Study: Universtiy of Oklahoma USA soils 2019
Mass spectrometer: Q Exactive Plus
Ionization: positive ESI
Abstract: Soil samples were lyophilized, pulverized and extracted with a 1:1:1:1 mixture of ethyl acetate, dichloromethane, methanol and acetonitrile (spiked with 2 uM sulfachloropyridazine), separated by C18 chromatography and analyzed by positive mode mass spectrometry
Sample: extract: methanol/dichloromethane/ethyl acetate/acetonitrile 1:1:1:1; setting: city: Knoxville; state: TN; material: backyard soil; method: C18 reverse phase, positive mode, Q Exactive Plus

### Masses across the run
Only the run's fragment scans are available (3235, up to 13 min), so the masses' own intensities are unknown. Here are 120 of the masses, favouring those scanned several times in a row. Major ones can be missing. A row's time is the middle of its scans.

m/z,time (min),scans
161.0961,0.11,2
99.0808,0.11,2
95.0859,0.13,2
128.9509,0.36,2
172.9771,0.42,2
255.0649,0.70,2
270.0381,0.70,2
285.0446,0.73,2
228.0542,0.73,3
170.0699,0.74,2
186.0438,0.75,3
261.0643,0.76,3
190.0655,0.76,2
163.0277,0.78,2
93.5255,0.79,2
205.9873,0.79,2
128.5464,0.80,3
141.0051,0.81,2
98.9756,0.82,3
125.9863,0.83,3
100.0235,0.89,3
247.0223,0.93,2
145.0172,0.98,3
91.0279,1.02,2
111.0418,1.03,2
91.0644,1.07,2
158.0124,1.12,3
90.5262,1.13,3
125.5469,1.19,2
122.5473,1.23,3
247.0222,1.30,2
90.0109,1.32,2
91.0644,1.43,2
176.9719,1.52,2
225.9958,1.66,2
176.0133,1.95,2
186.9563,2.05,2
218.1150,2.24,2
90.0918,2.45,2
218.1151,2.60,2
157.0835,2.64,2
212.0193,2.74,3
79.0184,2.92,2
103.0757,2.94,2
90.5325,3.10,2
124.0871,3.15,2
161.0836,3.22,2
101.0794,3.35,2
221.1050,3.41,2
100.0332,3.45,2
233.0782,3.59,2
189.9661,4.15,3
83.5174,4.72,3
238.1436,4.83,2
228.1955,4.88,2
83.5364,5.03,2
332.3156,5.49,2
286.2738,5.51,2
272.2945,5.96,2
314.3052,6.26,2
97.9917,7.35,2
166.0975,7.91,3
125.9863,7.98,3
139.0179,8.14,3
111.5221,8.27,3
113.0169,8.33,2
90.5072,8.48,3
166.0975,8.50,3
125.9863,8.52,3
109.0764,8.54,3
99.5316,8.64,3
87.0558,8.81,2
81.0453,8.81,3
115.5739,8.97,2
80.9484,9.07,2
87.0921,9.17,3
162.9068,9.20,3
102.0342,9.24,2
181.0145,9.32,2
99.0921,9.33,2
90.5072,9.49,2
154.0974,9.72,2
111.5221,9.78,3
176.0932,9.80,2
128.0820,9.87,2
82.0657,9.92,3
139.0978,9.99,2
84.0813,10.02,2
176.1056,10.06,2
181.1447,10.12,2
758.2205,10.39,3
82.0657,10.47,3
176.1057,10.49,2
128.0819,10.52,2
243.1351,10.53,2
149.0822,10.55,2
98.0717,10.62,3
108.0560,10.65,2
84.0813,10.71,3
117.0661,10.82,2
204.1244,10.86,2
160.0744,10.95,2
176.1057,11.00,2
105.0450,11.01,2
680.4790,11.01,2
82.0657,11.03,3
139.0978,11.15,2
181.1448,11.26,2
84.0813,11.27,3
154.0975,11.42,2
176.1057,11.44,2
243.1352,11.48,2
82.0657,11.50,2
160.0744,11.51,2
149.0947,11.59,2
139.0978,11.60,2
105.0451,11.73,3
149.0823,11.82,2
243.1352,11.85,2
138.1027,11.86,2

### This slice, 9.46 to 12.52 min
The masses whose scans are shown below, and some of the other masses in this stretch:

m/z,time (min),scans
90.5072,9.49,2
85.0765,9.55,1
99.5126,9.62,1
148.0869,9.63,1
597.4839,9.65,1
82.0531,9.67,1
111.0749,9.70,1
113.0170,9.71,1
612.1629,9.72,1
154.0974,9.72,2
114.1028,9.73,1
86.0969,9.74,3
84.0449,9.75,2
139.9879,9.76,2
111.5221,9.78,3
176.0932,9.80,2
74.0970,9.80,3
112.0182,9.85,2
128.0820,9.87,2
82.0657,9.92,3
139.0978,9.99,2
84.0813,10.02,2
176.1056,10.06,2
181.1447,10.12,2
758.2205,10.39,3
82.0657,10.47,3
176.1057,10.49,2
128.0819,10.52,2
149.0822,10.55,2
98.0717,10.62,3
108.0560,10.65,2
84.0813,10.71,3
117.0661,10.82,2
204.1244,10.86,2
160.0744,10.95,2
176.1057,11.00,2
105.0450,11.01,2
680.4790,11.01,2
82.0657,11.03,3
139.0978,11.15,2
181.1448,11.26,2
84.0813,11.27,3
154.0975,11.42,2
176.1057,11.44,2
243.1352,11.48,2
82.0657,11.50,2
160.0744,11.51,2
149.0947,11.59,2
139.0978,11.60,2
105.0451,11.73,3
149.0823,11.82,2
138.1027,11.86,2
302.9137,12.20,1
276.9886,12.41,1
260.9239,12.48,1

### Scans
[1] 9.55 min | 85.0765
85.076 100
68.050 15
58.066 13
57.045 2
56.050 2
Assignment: Ion C4H9N2+, likely [M+H]+ of C4H8N2; structure open. (p = 0.71).
Possible structures for C4H8N2 [M+H]+ (probability): 4-aminobutanenitrile, N#CCCCN, p=0.06 | 2-methylpropane-1,3-diimine, CC(C=N)C=N, p=0.04 | other, p=0.90
Peaks: 85.076 = C4H9N2+ (precursor) | 68.050 = C4H6N+ (loss of NH3) | 58.066 = C3H8N+ (loss of HCN) | 57.045 = C2H5N2+ (loss of C2H4) | 56.050 = C3H6N+ (loss of CH3N)

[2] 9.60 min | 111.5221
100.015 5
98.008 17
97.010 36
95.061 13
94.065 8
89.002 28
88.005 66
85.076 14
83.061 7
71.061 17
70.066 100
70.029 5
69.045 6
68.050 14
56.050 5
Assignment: Unassigned.

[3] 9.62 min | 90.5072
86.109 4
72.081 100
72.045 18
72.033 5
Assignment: Unknown.

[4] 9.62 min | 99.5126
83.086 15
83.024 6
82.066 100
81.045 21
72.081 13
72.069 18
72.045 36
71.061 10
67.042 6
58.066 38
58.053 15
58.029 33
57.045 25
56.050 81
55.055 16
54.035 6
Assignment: No confident match or formula.

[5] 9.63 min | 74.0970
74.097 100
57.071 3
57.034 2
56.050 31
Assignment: Best ion formula, uncertain: C4H12N+.

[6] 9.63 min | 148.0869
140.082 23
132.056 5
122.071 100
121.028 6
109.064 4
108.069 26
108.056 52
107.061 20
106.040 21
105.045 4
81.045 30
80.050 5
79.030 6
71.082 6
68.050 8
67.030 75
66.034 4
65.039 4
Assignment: Best ion formula, uncertain: C8H10N3+. (p = 0.61).
Peaks: 132.056 = C7H6N3+ (loss of CH4) | 122.071 = C6H8N3+ (loss of C2H2) | 108.069 = C6H8N2+• | 108.056 = C5H6N3+ (loss of C3H4) | 107.061 = C6H7N2+ (loss of C2H3N) | 106.040 = C5H4N3+ (loss of C3H6) | 105.045 = C6H5N2+ (loss of C2H5N) | 81.045 = C4H5N2+ (loss of C4H5N) | 80.050 = C5H6N+ (loss of C3H4N2) | 79.030 = C4H3N2+ (loss of C4H7N) | 68.050 = C4H6N+ (loss of C4H4N2) | 67.030 = C3H3N2+ (loss of C5H7N) | 66.034 = C4H4N+ (loss of C4H6N2) | 65.039 = C5H5+ (loss of C3H5N3)

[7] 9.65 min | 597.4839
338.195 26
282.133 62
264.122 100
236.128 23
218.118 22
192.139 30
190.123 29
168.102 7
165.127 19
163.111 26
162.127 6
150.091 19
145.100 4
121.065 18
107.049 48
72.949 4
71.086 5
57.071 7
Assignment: By mass alone: 57.071 C4H9+. Candidate ion formulas, none certain: C34H65N2O6+, score 0.27.

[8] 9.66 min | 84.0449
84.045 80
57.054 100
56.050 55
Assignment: Best ion formula, uncertain: C4H6NO+. This spectrum alone may not be enough to confirm it.

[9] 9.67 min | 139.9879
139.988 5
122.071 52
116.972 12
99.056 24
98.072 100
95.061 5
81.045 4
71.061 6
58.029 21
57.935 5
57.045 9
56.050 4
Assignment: Unassigned.

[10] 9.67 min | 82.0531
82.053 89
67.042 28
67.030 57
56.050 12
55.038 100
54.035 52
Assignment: By mass alone: 67.030 C3H3N2+, 54.035 C3H4N+.

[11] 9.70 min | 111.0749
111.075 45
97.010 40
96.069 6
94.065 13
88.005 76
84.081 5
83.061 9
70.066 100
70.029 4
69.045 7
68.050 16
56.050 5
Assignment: No annotation.

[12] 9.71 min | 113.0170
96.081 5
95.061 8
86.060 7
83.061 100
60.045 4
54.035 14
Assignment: By mass alone: 54.035 C3H4N+.

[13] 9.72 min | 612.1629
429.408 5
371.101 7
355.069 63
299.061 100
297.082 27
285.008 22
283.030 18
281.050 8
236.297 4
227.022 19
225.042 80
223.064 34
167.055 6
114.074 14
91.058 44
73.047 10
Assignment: Likely siloxane background ion. (p = 0.95)

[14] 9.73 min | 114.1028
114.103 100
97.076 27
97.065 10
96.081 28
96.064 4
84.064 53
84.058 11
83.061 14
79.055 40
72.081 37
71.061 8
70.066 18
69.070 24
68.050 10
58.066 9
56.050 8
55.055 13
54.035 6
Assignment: Best ion formula, uncertain: C5H12N3+.

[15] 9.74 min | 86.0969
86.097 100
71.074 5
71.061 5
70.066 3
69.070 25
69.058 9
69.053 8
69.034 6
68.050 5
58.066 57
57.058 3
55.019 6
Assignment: Ion C5H12N+, likely [M+H]+ of C5H11N; structure open. (p = 0.78). Class: Organonitrogen compounds.
Peaks: 86.097 = C5H12N+ (precursor) | 70.066 = C4H8N+ (loss of CH4) | 69.070 = C5H9+ (loss of NH3) | 58.066 = C3H8N+ (loss of C2H4)

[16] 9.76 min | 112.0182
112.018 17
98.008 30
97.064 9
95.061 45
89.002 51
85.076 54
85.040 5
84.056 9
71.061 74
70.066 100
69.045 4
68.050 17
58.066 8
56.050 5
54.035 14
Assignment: No confident match or formula.

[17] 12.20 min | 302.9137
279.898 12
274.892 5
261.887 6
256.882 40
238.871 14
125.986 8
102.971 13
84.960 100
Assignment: Likely inorganic or metal-containing ion. (p = 0.80)

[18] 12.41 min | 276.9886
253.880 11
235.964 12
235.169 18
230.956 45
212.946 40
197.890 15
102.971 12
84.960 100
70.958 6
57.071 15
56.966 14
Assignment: Likely inorganic or metal-containing ion. (p = 0.80)

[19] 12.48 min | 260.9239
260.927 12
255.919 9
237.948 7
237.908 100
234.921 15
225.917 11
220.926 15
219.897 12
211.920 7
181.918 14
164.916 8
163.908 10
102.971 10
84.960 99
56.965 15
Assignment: Likely inorganic or metal-containing ion. (p = 0.80)

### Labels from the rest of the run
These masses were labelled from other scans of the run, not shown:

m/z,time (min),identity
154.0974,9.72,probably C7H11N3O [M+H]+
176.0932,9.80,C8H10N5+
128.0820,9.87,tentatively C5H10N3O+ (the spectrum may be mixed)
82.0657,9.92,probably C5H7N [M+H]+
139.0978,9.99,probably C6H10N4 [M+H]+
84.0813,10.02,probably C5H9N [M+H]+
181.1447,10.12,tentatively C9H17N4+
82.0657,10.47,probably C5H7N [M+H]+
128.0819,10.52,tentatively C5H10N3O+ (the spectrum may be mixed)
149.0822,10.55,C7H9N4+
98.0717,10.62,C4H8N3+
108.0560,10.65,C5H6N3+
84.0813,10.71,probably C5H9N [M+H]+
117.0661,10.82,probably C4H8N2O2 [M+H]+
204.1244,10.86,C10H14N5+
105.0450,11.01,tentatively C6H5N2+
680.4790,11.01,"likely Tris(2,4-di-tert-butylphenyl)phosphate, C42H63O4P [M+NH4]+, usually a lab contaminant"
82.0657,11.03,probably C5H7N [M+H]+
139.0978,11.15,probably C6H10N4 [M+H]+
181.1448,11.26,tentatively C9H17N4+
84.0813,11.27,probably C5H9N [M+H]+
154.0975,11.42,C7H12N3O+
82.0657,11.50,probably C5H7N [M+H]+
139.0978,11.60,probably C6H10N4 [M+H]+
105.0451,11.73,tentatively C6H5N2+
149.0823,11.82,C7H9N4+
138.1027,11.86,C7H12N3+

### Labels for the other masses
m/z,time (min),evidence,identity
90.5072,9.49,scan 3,no label
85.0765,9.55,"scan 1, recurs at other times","probably C4H8N2 [M+H]+ (perhaps background, or a peak's tail)"
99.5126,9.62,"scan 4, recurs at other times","no label (perhaps background, or a peak's tail)"
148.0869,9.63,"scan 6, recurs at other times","tentatively C8H10N3+ (perhaps background, or a peak's tail)"
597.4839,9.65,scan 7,no label
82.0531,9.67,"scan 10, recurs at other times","no label (perhaps background, or a peak's tail)"
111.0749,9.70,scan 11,no label
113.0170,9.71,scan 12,no label
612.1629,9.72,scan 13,probably a siloxane background ion
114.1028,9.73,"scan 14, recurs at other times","tentatively C5H12N3+ (perhaps background, or a peak's tail)"
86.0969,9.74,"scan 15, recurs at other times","probably C5H11N [M+H]+ (perhaps background, or a peak's tail)"
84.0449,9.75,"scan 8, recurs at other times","tentatively C4H6NO+ (perhaps background, or a peak's tail)"
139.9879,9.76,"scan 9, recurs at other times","no label (perhaps background, or a peak's tail)"
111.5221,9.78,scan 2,no label
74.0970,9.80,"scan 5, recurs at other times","tentatively C4H12N+ (perhaps background, or a peak's tail)"
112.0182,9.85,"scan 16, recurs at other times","no label (perhaps background, or a peak's tail)"
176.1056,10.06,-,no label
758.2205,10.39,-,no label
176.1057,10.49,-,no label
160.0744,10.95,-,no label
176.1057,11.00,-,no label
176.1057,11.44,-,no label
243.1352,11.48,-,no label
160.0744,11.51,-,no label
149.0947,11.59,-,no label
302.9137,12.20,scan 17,probably an inorganic or metal-containing ion
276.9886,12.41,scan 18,probably an inorganic or metal-containing ion
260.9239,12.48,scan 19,probably an inorganic or metal-containing ion